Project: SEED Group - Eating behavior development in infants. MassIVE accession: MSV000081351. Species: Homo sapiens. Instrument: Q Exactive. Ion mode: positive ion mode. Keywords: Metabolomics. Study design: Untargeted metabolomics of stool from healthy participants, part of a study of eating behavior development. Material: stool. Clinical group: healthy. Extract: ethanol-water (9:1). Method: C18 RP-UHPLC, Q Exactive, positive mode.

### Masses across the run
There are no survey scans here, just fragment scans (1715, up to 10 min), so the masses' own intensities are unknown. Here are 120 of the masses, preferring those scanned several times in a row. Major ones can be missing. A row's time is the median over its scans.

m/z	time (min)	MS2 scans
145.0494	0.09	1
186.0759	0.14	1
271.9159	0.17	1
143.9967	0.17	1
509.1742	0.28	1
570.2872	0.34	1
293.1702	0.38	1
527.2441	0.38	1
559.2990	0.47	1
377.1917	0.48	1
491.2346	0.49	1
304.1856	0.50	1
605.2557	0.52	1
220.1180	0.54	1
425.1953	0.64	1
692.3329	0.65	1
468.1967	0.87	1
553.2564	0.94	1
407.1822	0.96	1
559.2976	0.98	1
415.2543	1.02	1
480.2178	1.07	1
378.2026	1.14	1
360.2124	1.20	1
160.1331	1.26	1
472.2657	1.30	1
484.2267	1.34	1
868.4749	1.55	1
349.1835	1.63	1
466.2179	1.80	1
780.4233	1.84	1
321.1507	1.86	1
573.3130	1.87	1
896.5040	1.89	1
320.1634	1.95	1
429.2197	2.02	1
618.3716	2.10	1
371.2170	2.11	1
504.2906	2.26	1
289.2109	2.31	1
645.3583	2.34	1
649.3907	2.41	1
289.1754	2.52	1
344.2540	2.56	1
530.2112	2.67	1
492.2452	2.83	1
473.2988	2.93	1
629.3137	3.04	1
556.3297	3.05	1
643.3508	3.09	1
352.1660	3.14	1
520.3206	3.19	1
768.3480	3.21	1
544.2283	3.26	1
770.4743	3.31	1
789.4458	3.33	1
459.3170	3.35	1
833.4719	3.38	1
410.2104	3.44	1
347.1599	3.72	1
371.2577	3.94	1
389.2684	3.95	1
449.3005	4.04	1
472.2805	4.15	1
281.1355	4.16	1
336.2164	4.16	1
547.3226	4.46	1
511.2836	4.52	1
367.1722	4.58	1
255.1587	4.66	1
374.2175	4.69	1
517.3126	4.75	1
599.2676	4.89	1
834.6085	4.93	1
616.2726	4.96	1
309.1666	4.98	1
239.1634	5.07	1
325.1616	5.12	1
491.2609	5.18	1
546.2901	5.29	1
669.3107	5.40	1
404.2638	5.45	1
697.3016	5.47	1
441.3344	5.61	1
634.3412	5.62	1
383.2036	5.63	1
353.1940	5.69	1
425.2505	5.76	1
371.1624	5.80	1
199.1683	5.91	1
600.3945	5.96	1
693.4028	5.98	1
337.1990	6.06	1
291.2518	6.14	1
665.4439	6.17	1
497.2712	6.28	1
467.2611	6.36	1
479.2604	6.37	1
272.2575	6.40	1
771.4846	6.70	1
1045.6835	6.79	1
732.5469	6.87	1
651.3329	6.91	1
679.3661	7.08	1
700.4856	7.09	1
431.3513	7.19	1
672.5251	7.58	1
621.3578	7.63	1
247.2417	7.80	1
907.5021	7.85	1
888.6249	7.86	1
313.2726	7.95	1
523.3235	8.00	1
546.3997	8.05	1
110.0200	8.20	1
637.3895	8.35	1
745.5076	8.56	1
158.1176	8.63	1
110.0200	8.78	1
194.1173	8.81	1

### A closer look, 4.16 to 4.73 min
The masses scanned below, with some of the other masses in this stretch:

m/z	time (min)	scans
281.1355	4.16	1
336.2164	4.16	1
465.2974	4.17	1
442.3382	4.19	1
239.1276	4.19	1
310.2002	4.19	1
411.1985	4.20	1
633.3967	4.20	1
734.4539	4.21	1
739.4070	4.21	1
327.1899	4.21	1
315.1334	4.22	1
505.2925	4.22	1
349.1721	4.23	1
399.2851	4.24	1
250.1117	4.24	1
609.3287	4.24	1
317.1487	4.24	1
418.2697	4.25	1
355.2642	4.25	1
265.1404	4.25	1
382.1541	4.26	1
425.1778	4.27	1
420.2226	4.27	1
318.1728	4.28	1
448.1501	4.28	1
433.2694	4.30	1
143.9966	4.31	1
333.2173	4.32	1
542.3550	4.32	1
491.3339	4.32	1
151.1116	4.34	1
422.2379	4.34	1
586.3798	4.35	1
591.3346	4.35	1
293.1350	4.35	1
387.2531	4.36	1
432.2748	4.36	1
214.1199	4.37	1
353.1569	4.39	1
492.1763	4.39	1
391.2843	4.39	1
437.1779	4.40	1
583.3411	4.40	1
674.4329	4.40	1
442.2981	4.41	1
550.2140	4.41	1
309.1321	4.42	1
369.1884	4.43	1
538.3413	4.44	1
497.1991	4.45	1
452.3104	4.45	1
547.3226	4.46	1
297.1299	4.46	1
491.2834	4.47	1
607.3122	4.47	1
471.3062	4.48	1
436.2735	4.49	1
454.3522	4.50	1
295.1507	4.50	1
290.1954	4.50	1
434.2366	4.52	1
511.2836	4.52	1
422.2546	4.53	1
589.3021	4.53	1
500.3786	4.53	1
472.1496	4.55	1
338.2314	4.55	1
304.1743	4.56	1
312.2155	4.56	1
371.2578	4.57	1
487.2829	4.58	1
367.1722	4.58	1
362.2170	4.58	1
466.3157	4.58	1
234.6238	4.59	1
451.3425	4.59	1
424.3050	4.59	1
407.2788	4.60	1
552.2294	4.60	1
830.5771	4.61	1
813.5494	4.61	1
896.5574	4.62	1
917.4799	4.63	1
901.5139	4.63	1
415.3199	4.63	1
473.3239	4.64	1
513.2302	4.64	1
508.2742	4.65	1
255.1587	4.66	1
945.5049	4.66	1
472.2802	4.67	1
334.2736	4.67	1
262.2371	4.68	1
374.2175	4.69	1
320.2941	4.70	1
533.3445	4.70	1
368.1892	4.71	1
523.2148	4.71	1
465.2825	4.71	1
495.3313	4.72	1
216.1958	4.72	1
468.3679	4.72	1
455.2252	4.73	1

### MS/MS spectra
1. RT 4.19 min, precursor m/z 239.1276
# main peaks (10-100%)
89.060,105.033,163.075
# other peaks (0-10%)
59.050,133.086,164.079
Likely formula C13H18O4 ([M+H]+, ion C13H19O4+). Confidence 0.98.
Structure candidates for C13H18O4 [M+H]+, most likely first:
2-[2-(2-methoxyethoxy)ethoxy]-1-phenylethanone, COCCOCCOCC(=O)c1ccccc1: 14%
1-(2-hydroxypropoxy)propan-2-yl benzoate, CC(O)COCC(C)OC(=O)c1ccccc1: 9%
something else: 77%
Peak formulas, by exact mass:
163.075 = C10H11O2+ (C3H8O2 lost)
133.086 = C6H13O3+
105.033 = C7H5O+
89.060 = C4H9O2+
59.050 = C3H7O+

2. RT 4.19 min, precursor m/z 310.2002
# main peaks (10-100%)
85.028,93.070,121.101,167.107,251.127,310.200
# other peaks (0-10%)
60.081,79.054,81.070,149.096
[M+H]+ of CAR 10:3, C17H27NO4 (rule-based lipid annotation).
Peak formulas, by exact mass:
310.200 = C17H28NO4+ (precursor)
251.127 = C14H19O4+ (C3H9N lost)
167.107 = C10H15O2+
149.096 = C10H13O+
121.101 = C9H13+
93.070 = C7H9+
85.028 = C4H5O2+
81.070 = C6H9+
79.054 = C6H7+
60.081 = C3H10N+

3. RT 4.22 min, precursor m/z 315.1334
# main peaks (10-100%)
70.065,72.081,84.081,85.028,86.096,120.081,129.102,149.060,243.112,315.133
Best ion formula, uncertain: C17H19N2O4+. Confidence 0.83.
Peak formulas, by exact mass:
315.133 = C17H19N2O4+ (precursor)
243.112 = C14H15N2O2+ (C3H4O2 lost)
149.060 = C9H9O2+
129.102 = C6H13N2O+
120.081 = C8H10N+
86.096 = C5H12N+
85.028 = C4H5O2+
84.081 = C5H10N+
72.081 = C4H10N+
70.065 = C4H8N+

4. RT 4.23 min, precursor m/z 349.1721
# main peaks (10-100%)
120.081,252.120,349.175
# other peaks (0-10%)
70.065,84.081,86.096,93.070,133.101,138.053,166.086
Best ion formula, uncertain: C16H26N2NaO5+. Another ion of the same compound would help confirm this. Confidence 0.62.
Peak formulas, by exact mass:
349.175 = C16H26N2NaO5+ (precursor)
252.120 = C11H19NNaO4+ (C5H7NO lost)
166.086 = C9H12NO2+
138.053 = C5H9NNaO2+
133.101 = C10H13+
120.081 = C8H10N+
93.070 = C7H9+
86.096 = C5H12N+
84.081 = C5H10N+
70.065 = C4H8N+

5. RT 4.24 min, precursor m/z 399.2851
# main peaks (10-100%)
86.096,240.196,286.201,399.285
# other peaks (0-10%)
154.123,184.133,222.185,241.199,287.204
Best ion formula, uncertain: C21H39N2O5+. Confidence 0.57.
Peak formulas, by exact mass:
399.285 = C21H39N2O5+ (precursor)
286.201 = C15H28NO4+
240.196 = C14H26NO2+
154.123 = C9H16NO+
86.096 = C5H12N+

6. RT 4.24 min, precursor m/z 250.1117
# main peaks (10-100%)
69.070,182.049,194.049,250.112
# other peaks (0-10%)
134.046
The ion is C11H16N5S+. Confidence 1.00.
Peak formulas, by exact mass:
250.112 = C11H16N5S+ (precursor)
194.049 = C7H8N5S+ (C4H8 lost)
182.049 = C6H8N5S+ (C5H8 lost)
69.070 = C5H9+

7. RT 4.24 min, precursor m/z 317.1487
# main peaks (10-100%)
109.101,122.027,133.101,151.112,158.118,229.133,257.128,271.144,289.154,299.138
Best ion formula, uncertain: C17H21N2O4+. Confidence 0.63.
Peak formulas, by exact mass:
299.138 = C17H19N2O3+ (H2O lost)
289.154 = C16H21N2O3+ (CO lost)
271.144 = C16H19N2O2+ (CH2O2 lost)
257.128 = C15H17N2O2+ (C2H4O2 lost)
229.133 = C14H17N2O+ (C3H4O3 lost)
158.118 = C8H16NO2+
151.112 = C10H15O+
133.101 = C10H13+
109.101 = C8H13+

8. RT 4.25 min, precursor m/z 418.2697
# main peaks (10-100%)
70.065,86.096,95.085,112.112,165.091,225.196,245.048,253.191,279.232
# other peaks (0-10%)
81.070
Candidate ion formulas, none certain: C23H36N3O4+ 0.50. The first would be C23H35N3O4 as [M+H]+. If C23H36N3O4+: fragments: 279.232 C18H31O2+, 253.191 C14H25N2O2+, 225.196 C13H25N2O+, 165.091 C10H13O2+, 112.112 C7H14N+, 95.085 C7H11+, 86.096 C5H12N+, 81.070 C6H9+, 70.065 C4H8N+.

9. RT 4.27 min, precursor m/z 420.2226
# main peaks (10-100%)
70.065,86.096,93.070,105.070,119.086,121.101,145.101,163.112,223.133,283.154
Likely formula C19H30O9 ([M+NH4]+, ion C19H34NO9+). Confidence 0.97.
Structure candidates for C19H30O9 [M+NH4]+, most likely first:
CC(=O)OCC(OC(C)=O)C(OC(C)=O)C1OC(C)(C)CC(OC(C)=O)C1C: 7%
CCC(OC(C)=O)C(C)C1OC(OC(C)=O)(C(=O)OC)CC(OC(C)=O)C1C: 3%
something else: 90%
Peak formulas, by exact mass:
283.154 = C15H23O5+
223.133 = C13H19O3+
163.112 = C11H15O+
145.101 = C11H13+
121.101 = C9H13+
119.086 = C9H11+
105.070 = C8H9+
93.070 = C7H9+

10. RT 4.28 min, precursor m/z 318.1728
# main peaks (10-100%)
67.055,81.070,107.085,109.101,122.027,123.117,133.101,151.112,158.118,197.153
Likely formula C15H27NO4S ([M+H]+, ion C15H28NO4S+). Confidence 0.96. Class: Carboxylic acids and derivatives.
Peak formulas, by exact mass:
197.153 = C12H21O2+
158.118 = C8H16NO2+
151.112 = C10H15O+
133.101 = C10H13+
123.117 = C9H15+
122.027 = C3H8NO2S+
109.101 = C8H13+
107.085 = C8H11+
81.070 = C6H9+
67.055 = C5H7+

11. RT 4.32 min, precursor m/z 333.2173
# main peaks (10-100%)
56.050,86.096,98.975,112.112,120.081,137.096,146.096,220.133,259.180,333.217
Likely formula C19H28N2O3 ([M+H]+, ion C19H29N2O3+). Confidence 0.88. Class: Carboxylic acids and derivatives.
Structure candidates for C19H28N2O3 [M+H]+, most likely first:
CCOC(=O)C(Cc1ccccc1)N1C(=O)C(CC(C)C)NC1C (in silico): 12%
something else: 88%
Peak formulas, by exact mass:
333.217 = C19H29N2O3+ (precursor)
259.180 = C16H23N2O+ (C3H6O2 lost)
220.133 = C13H18NO2+
146.096 = C10H12N+
137.096 = C9H13O+
120.081 = C8H10N+
112.112 = C7H14N+
86.096 = C5H12N+
56.050 = C3H6N+

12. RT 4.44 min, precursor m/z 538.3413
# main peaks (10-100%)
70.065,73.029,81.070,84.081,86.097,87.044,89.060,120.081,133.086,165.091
Small ions: 133.086 C6H13O3+, 120.081 C8H10N+, 89.060 C4H9O2+, 87.044 C4H7O2+, 86.097 C5H12N+, 84.081 C5H10N+, 81.070 C6H9+, 73.029 C3H5O2+, 70.065 C4H8N+.

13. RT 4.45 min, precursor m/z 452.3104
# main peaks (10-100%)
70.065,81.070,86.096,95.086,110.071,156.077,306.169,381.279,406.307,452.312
Likely formula C24H41N3O5 ([M+H]+, ion C24H42N3O5+). This scan alone may not settle the call. Confidence 0.76.
Peak formulas, by exact mass:
452.312 = C24H42N3O5+ (precursor)
406.307 = C23H40N3O3+ (CH2O2 lost)
381.279 = C24H35N3O+•
306.169 = C17H24NO4+
156.077 = C6H10N3O2+
110.071 = C5H8N3+
95.086 = C7H11+
86.096 = C5H12N+
81.070 = C6H9+
70.065 = C4H8N+

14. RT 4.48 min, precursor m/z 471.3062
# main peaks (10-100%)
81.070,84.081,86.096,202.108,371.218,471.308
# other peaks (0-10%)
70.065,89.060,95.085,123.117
Candidate ion formulas, none certain: C24H43N2O7+ 0.57. If C24H43N2O7+: assigned product ions: 371.218 C18H31N2O6+, 202.108 C9H16NO4+, 123.117 C9H15+, 95.085 C7H11+, 86.096 C5H12N+, 84.081 C5H10N+, 81.070 C6H9+, 70.065 C4H8N+.

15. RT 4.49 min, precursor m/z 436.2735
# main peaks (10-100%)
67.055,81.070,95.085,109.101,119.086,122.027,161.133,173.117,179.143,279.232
Likely formula C21H41NO6S ([M+H]+, ion C21H42NO6S+). Confidence 0.88. Class: Fatty Acyls.
Peak formulas, by exact mass:
279.232 = C18H31O2+
179.143 = C12H19O+
173.117 = C9H17O3+
161.133 = C12H17+
122.027 = C3H8NO2S+
119.086 = C9H11+
109.101 = C8H13+
95.085 = C7H11+
81.070 = C6H9+
67.055 = C5H7+

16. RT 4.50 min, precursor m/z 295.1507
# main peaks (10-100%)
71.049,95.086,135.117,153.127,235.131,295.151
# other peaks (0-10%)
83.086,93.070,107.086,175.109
Likely formula C14H24O5 ([M+Na]+, ion C14H24NaO5+). This scan alone may not settle the call. Confidence 0.83.
Peak formulas, by exact mass:
295.151 = C14H24NaO5+ (precursor)
235.131 = C12H20NaO3+ (C2H4O2 lost)
175.109 = C10H16NaO+
153.127 = C10H17O+
135.117 = C10H15+
107.086 = C8H11+
95.086 = C7H11+
93.070 = C7H9+
83.086 = C6H11+
71.049 = C4H7O+

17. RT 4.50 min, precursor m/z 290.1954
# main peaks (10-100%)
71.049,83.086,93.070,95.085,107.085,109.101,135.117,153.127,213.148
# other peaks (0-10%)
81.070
Appears at about the same time as scan 16, and together they fit one molecule, C14H24O5, as [M+Na]+ there and [M+NH4]+ here. The ion is then C14H28NO5+.
Peak formulas, by exact mass:
213.148 = C12H21O3+ (C2H7NO2 lost)
153.127 = C10H17O+
135.117 = C10H15+
109.101 = C8H13+
107.085 = C8H11+
95.085 = C7H11+
93.070 = C7H9+
83.086 = C6H11+
81.070 = C6H9+
71.049 = C4H7O+

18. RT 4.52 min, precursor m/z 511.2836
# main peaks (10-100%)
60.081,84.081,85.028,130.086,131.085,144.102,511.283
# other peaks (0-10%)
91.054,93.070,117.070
Small ions: 144.102 C7H14NO2+, 131.085 C10H11+, 130.086 C6H12NO2+, 117.070 C9H9+, 93.070 C7H9+, 91.054 C7H7+, 85.028 C4H5O2+, 84.081 C5H10N+, 60.081 C3H10N+. Candidate ion formulas, none certain: C26H43N2O6S+ 0.36.

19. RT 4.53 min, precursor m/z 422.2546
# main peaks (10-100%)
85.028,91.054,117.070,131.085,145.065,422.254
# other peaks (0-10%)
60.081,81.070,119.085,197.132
Best ion formula, uncertain: C23H36NO6+. Confidence 0.60.
Peak formulas, by exact mass:
422.254 = C23H36NO6+ (precursor)
197.132 = C15H17+
145.065 = C10H9O+
131.085 = C10H11+
119.085 = C9H11+
117.070 = C9H9+
91.054 = C7H7+
85.028 = C4H5O2+
81.070 = C6H9+
60.081 = C3H10N+

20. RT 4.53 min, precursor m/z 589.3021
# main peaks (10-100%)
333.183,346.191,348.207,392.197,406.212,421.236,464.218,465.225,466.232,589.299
Likely formula C33H40N4O6 ([M+H]+, ion C33H41N4O6+). Confidence 0.83. Class: Tetrapyrroles and derivatives.
Structure candidates for C33H40N4O6 [M+H]+, most likely first:
CC=C1C(=CC2=NC(=Cc3[nH]c(CC4NC(=O)C(CC)=C4C)c(C)c3CCC(=O)O)C(CCC(=O)O)=C2C)NC(=O)C1C (in silico): 13%
something else: 87%
Peak formulas, by exact mass:
589.299 = C33H41N4O6+ (precursor)
466.232 = C26H32N3O5+
464.218 = C26H30N3O5+
406.212 = C24H28N3O3+
392.197 = C23H26N3O3+
348.207 = C22H26N3O+
346.191 = C22H24N3O+
333.183 = C21H23N3O+•

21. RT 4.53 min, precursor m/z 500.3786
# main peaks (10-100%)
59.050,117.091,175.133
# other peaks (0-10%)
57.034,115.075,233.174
[M+NH4]+ of C24H50O9, probably PPG (8), CC(O)COC(C)COC(C)COC(C)COC(C)COC(C)COC(C)COC(C)CO. Confidence 0.72. Class: Organooxygen compounds.
Structure candidates for C24H50O9 [M+NH4]+, most likely first:
PPG (8), CC(O)COC(C)COC(C)COC(C)COC(C)COC(C)COC(C)COC(C)CO: 72%
CC(O)COC(C)COC(C)COC(C)COCC(C)OCC(C)OCC(C)OCC(C)O: 6%
something else: 22%
Peak formulas, by exact mass:
175.133 = C9H19O3+
117.091 = C6H13O2+
59.050 = C3H7O+
57.034 = C3H5O+

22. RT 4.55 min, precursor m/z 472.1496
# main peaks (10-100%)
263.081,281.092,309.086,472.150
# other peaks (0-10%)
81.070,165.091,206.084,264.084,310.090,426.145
Likely formula C26H21N3O6 ([M+H]+, ion C26H22N3O6+). Confidence 0.88.
Structure candidates for C26H21N3O6 [M+H]+, most likely first:
O=C(NC(Cc1ccc(O)cc1)C(=O)O)c1cc2c([nH]c3ccccc32)c(-c2ccc(CO)o2)n1 (in silico): 21%
something else: 79%
Peak formulas, by exact mass:
472.150 = C26H22N3O6+ (precursor)
426.145 = C25H20N3O4+ (CH2O2 lost)
309.086 = C17H13N2O4+
281.092 = C16H13N2O3+
263.081 = C16H11N2O2+
165.091 = C10H13O2+

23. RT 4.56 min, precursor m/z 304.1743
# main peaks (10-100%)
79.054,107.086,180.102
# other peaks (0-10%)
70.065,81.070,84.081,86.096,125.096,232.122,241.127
Likely formula C14H22O6 ([M+NH4]+, ion C14H26NO6+). Confidence 0.82.
Peak formulas, by exact mass:
125.096 = C8H13O+
107.086 = C8H11+
81.070 = C6H9+
79.054 = C6H7+

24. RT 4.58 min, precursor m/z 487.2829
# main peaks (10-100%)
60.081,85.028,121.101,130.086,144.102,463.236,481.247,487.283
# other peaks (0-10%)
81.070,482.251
Small ions: 144.102 C7H14NO2+, 130.086 C6H12NO2+, 121.101 C9H13+, 85.028 C4H5O2+, 81.070 C6H9+, 60.081 C3H10N+. Candidate ion formulas, none certain: C24H43N2O6S+ 0.32.

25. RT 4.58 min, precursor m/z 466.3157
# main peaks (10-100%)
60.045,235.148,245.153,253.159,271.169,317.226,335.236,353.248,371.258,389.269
Likely formula C26H40O6 ([M+NH4]+, ion C26H44NO6+). Confidence 0.71. Class: Steroids and steroid derivatives.
Peak formulas, by exact mass:
389.269 = C24H37O4+ (C2H7NO2 lost)
371.258 = C24H35O3+
353.248 = C24H33O2+
335.236 = C24H31O+
317.226 = C24H29+
253.159 = C18H21O+
245.153 = C16H21O2+
235.148 = C18H19+

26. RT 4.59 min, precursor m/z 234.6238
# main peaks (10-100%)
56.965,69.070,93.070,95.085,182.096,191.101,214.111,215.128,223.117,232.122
Unknown.

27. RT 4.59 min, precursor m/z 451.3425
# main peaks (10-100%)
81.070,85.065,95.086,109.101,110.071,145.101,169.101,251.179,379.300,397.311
Mass differences fit 3 H2O to 397.311. Small ions: 169.101 C13H13+, 145.101 C11H13+, 110.071 C5H8N3+, 109.101 C8H13+, 95.086 C7H11+, 85.065 C5H9O+, 81.070 C6H9+. Candidate ion formulas, none certain: C28H43N4O+ 0.30.

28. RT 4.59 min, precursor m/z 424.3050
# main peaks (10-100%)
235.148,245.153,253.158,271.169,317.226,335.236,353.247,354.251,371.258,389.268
[M+NH4]+ of C24H38O5; best candidate, uncertain: 7-Ketodeoxycholic acid, CC(CCC(=O)O)C1CCC2C3C(=O)CC4CC(O)CCC4(C)C3CC(O)C12C. Confidence 0.67. Class: Steroids and steroid derivatives.
Structure candidates for C24H38O5 [M+NH4]+, most likely first:
7-Ketodeoxycholic acid, CC(CCC(=O)O)C1CCC2C3C(=O)CC4CC(O)CCC4(C)C3CC(O)C12C: 67%
something else: 33%
Peak formulas, by exact mass:
389.268 = C24H37O4+ (H2O + NH3 lost)
371.258 = C24H35O3+ (2 H2O + NH3 lost)
353.247 = C24H33O2+
335.236 = C24H31O+

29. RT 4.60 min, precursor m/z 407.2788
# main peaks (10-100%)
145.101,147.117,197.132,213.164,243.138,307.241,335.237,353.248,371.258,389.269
Comes out with scan 28, and the two masses fit one molecule, C24H38O5, as [M+NH4]+ there and [M+H]+ here. From this scan alone: 3-alpha-7-beta-12-keto, C24H38O5, [M+H]+, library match (level 2). SMILES CC(CCC(=O)O)C1CCC2C3C(O)CC4CC(O)CCC4(C)C3CC(=O)C12C Stereochemistry is not determined. Belongs to Steroids and steroid derivatives.
Peak formulas, by exact mass:
389.269 = C24H37O4+ (H2O lost)
371.258 = C24H35O3+ (2 H2O lost)
353.248 = C24H33O2+ (3 H2O lost)
335.237 = C24H31O+
307.241 = C23H31+
213.164 = C16H21+
197.132 = C15H17+
147.117 = C11H15+
145.101 = C11H13+

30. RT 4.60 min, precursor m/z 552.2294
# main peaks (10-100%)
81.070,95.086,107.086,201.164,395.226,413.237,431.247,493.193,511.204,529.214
Small ions: 107.086 C8H11+, 95.086 C7H11+, 81.070 C6H9+.

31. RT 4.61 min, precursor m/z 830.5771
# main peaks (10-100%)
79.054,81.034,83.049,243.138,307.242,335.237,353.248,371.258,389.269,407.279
Appears at about the same time as scan 29, and the two masses fit one molecule, C24H38O5, as [M+H]+ there and [2M+NH4]+ here. From this scan alone: [2M+NH4]+ of C24H38O5; a weak lead is CC(CCC(=O)O)C1CCC2C3C(O)C(=O)C4CC(O)CCC4(C)C3CCC12C or something close to it. Confidence 0.50. Class: Steroids and steroid derivatives. Another ion of the same compound would help confirm this.
Peak formulas, by exact mass:
407.279 = C24H39O5+
389.269 = C24H37O4+
371.258 = C24H35O3+
353.248 = C24H33O2+
335.237 = C24H31O+
307.242 = C23H31+
243.138 = C16H19O2+
83.049 = C5H7O+
81.034 = C5H5O+
79.054 = C6H7+

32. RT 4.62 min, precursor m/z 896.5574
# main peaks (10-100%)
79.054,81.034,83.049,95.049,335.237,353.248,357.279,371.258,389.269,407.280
Small ions: 95.049 C6H7O+, 83.049 C5H7O+, 81.034 C5H5O+, 79.054 C6H7+.

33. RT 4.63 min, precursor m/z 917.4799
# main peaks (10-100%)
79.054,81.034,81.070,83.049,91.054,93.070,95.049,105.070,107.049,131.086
Small ions: 131.086 C10H11+, 107.049 C7H7O+, 105.070 C8H9+, 95.049 C6H7O+, 93.070 C7H9+, 91.054 C7H7+, 83.049 C5H7O+, 81.070 C6H9+, 81.034 C5H5O+, 79.054 C6H7+.

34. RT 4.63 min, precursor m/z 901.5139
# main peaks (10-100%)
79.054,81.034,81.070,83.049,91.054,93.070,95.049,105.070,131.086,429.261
Small ions: 131.086 C10H11+, 105.070 C8H9+, 95.049 C6H7O+, 93.070 C7H9+, 91.054 C7H7+, 83.049 C5H7O+, 81.070 C6H9+, 81.034 C5H5O+, 79.054 C6H7+.

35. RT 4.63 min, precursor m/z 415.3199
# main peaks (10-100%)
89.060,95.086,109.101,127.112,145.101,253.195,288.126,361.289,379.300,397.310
Mass differences fit H2O to 397.310, 2 H2O to 379.300, 3 H2O to 361.289. Small ions: 145.101 C11H13+, 127.112 C8H15O+, 109.101 C8H13+, 95.086 C7H11+, 89.060 C4H9O2+.

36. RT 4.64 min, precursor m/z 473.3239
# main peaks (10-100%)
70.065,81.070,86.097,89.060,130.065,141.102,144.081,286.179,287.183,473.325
Small ions: 144.081 C10H10N+, 141.102 C7H13N2O+, 130.065 C9H8N+, 89.060 C4H9O2+, 86.097 C5H12N+, 81.070 C6H9+, 70.065 C4H8N+.

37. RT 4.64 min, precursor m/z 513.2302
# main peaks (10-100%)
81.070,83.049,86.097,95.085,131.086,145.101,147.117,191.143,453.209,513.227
Mass differences fit C2H4O2 to 453.209. Small ions: 147.117 C11H15+, 145.101 C11H13+, 131.086 C10H11+, 95.085 C7H11+, 86.097 C5H12N+, 83.049 C5H7O+, 81.070 C6H9+. Candidate ion formulas, none certain: C20H37N2O13+ 0.09.

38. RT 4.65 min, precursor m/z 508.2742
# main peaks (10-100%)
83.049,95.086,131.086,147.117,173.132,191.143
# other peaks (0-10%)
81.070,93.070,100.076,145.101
Likely formula C23H38O11 ([M+NH4]+, ion C23H42NO11+). Confidence 0.89.
Peak formulas, by exact mass:
191.143 = C13H19O+
173.132 = C13H17+
147.117 = C11H15+
145.101 = C11H13+
131.086 = C10H11+
95.086 = C7H11+
93.070 = C7H9+
83.049 = C5H7O+
81.070 = C6H9+

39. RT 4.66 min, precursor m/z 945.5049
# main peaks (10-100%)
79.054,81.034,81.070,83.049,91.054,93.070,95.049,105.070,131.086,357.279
The ion is C48H81O14S2+. This scan alone may not settle the call. Confidence 0.97.
Structure candidates for C24H40O7S [2M+H]+, most likely first:
Ursodeoxycholic acid 3-sulfate, CC(CCC(=O)O)C1CCC2C3C(O)CC4CC(OS(=O)(=O)O)CCC4(C)C3CCC12C: 12%
CC(CCC(=O)O)C1CCC2C3CCC4CC(OS(=O)(=O)O)CCC4(C)C3CC(O)C12C: 11%
deoxycholic acid 12-sulfate, CC(CCC(=O)O)C1CCC2C3CCC4CC(O)CCC4(C)C3CC(OS(=O)(=O)O)C12C: 5%
Chenodeoxycholic acid sulfate, CC(CCC(=O)O)C1CCC2C3C(OS(=O)(=O)O)CC4CC(O)CCC4(C)C3CCC12C: 3%
something else: 69%
Peak formulas, by exact mass:
357.279 = C24H37O2+
131.086 = C10H11+
105.070 = C8H9+
95.049 = C6H7O+
93.070 = C7H9+
91.054 = C7H7+
83.049 = C5H7O+
81.070 = C6H9+
81.034 = C5H5O+
79.054 = C6H7+

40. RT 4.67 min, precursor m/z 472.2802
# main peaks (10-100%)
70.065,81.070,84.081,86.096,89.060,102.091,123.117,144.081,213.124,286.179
Candidate ion formulas, none certain: C26H38N3O5+ 0.80. The first would be C26H37N3O5 as [M+H]+. If C26H38N3O5+: assigned ions: 286.179 C18H24NO2+, 213.124 C10H17N2O3+, 144.081 C10H10N+, 123.117 C9H15+, 102.091 C5H12NO+, 86.096 C5H12N+, 84.081 C5H10N+, 81.070 C6H9+, 70.065 C4H8N+.

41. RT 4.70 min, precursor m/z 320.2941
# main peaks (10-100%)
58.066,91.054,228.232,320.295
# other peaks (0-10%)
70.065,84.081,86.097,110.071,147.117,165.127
Likely formula C21H38NO ([M]+, ion C21H38NO+). Confidence 0.89. Class: Benzene and substituted derivatives.
Structure candidates for C21H38NO [M]+, most likely first:
benzyl-(12-hydroxydodecyl)-dimethylazanium, C[N+](C)(CCCCCCCCCCCCO)Cc1ccccc1: 49%
benzyl-(11-hydroxydodecyl)-dimethylazanium, CC(O)CCCCCCCCCC[N+](C)(C)Cc1ccccc1: 8%
benzyl-(2-hydroxydodecyl)-dimethylazanium, CCCCCCCCCCC(O)C[N+](C)(C)Cc1ccccc1: 5%
something else: 38%
Peak formulas, by exact mass:
320.295 = C21H38NO+ (precursor)
228.232 = C14H30NO+ (C7H8 lost)
165.127 = C11H17O+
147.117 = C11H15+
91.054 = C7H7+
86.097 = C5H12N+
84.081 = C5H10N+
70.065 = C4H8N+
58.066 = C3H8N+

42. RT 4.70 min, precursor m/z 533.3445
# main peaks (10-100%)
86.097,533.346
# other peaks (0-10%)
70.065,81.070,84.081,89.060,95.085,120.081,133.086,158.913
Small ions: 133.086 C6H13O3+, 120.081 C8H10N+, 95.085 C7H11+, 89.060 C4H9O2+, 86.097 C5H12N+, 84.081 C5H10N+, 81.070 C6H9+, 70.065 C4H8N+.

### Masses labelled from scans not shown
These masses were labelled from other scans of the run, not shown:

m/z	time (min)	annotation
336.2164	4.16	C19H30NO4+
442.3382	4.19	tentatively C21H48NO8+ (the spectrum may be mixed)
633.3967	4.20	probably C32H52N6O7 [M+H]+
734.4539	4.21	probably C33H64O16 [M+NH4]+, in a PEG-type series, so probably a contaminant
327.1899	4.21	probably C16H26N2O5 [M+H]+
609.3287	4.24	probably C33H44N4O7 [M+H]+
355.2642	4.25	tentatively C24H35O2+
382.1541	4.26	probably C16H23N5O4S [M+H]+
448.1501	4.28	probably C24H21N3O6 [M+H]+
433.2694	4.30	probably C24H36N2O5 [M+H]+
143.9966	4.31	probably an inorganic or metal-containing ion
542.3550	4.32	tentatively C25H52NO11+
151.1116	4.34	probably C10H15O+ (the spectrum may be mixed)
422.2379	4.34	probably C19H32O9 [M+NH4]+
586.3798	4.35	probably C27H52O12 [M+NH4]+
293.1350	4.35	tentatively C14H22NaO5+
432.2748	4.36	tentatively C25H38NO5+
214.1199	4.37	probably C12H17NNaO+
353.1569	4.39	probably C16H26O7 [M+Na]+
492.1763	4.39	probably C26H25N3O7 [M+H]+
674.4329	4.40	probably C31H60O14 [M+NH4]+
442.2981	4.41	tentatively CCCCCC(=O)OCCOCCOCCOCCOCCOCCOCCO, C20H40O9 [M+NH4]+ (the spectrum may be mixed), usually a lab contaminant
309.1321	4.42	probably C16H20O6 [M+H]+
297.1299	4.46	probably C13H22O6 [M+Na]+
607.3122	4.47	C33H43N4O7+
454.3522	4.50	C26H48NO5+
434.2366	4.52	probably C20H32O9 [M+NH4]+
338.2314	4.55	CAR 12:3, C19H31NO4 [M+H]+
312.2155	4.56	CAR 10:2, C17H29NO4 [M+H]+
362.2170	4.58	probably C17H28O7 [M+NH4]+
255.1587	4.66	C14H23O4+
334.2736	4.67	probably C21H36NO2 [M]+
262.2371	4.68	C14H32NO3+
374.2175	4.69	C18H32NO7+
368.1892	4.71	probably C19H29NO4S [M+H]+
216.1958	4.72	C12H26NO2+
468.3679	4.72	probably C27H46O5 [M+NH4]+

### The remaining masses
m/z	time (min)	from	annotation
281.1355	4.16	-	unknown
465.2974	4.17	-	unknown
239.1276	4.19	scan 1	probably C13H18O4 [M+H]+
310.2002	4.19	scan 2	CAR 10:3, C17H27NO4 [M+H]+
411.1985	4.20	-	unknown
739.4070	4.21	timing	probably [M+Na]+ of the molecule that gives 734.4539 (C33H64O16), in a PEG-type series, so probably a contaminant
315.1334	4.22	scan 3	tentatively C17H19N2O4+
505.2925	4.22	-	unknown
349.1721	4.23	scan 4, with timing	probably [M+Na]+ of the molecule that gives 327.1899 (C16H26N2O5)
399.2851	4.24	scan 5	tentatively C21H39N2O5+
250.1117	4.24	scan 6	C11H16N5S+
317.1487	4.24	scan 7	tentatively C17H21N2O4+
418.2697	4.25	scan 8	unknown
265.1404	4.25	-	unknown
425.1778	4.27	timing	probably [M+Na]+ of the molecule that gives 420.2226 (C19H30O9)
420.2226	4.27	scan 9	probably C19H30O9 [M+NH4]+
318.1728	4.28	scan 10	probably C15H27NO4S [M+H]+
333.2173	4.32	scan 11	probably C19H28N2O3 [M+H]+
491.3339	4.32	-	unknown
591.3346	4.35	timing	probably [M+Na]+ of the molecule that gives 586.3798 (C27H52O12)
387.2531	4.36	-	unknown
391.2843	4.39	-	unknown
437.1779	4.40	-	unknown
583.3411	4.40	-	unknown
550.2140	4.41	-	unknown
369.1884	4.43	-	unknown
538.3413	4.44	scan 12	unknown
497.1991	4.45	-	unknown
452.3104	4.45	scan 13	probably C24H41N3O5 [M+H]+
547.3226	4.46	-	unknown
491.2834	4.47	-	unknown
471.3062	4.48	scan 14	unknown
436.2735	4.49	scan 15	probably C21H41NO6S [M+H]+
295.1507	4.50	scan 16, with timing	probably [M+Na]+ of the molecule that gives 290.1954 (C14H24O5)
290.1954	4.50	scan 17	probably C14H24O5 [M+NH4]+
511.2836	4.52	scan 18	unknown
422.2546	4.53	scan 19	tentatively C23H36NO6+
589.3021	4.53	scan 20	probably C33H40N4O6 [M+H]+
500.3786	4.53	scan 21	likely PPG (8), C24H50O9 [M+NH4]+, usually a lab contaminant
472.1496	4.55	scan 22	probably C26H21N3O6 [M+H]+
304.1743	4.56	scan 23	probably C14H22O6 [M+NH4]+
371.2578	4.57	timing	probably [M+H-2H2O]+ of the molecule that gives 407.2788 (putatively 3-alpha-7-beta-12-keto)
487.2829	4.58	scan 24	unknown
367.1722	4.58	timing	probably [M+Na]+ of the molecule that gives 362.2170 (C17H28O7)
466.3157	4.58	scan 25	probably C26H40O6 [M+NH4]+
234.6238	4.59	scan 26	unknown
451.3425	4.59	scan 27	unknown
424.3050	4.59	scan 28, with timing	tentatively 7-Ketodeoxycholic acid, C24H38O5 [M+NH4]+, though it may just be [M+NH4]+ of the molecule that gives 407.2788 (putatively 3-alpha-7-beta-12-keto)
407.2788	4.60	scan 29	putatively 3-alpha-7-beta-12-keto, C24H38O5 [M+H]+
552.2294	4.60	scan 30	unknown
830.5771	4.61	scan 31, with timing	tentatively CC(CCC(=O)O)C1CCC2C3C(O)C(=O)C4CC(O)CCC4(C)C3CCC12C or an isomer, C24H38O5 [2M+NH4]+, though it may just be [2M+NH4]+ of the molecule that gives 407.2788 (putatively 3-alpha-7-beta-12-keto)
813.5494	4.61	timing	probably [2M+H]+ of the molecule that gives 407.2788 (putatively 3-alpha-7-beta-12-keto)
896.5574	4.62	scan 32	unknown
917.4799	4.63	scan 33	unknown
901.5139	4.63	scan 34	unknown
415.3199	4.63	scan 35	unknown
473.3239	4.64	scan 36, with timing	probably [M+Na]+ of the molecule that gives 468.3679 (C27H46O5)
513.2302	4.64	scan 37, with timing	probably [M+Na]+ of the molecule that gives 508.2742 (C23H38O11)
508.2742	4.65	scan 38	probably C23H38O11 [M+NH4]+
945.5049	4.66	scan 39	probably C48H81O14S2+
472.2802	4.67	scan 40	unknown
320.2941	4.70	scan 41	probably C21H38NO [M]+
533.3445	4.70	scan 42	unknown
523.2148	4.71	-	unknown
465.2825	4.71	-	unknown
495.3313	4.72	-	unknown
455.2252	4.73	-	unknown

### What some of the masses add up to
- At 4.21 min, 2 masses probably come from one molecule, C33H64O16, in a PEG-type series, so probably a contaminant: 734.4539 [M+NH4]+ and 739.4070 [M+Na]+.
- At 4.21 min, 2 masses probably come from one molecule, C16H26N2O5: 327.1899 [M+H]+ and 349.1721 [M+Na]+.
- At 4.27 min, 2 masses probably come from one molecule, C19H30O9: 420.2226 [M+NH4]+ and 425.1778 [M+Na]+.
- At 4.35 min, 2 masses probably come from one molecule, C27H52O12: 586.3798 [M+NH4]+ and 591.3346 [M+Na]+.
- At 4.50 min, 2 masses probably come from one molecule, C14H24O5: 290.1954 [M+NH4]+ and 295.1507 [M+Na]+.
- At 4.58 min, 2 masses probably come from one molecule, C17H28O7: 362.2170 [M+NH4]+ and 367.1722 [M+Na]+.
- At 4.60 min, 3 masses probably come from one molecule, putatively 3-alpha-7-beta-12-keto (C24H38O5): 407.2788 [M+H]+, 371.2578 [M+H-2H2O]+ and 813.5494 [2M+H]+.
- At 4.65 min, 2 masses probably come from one molecule, C23H38O11: 508.2742 [M+NH4]+ and 513.2302 [M+Na]+.
- At 4.72 min, 2 masses probably come from one molecule, C27H46O5: 468.3679 [M+NH4]+ and 473.3239 [M+Na]+.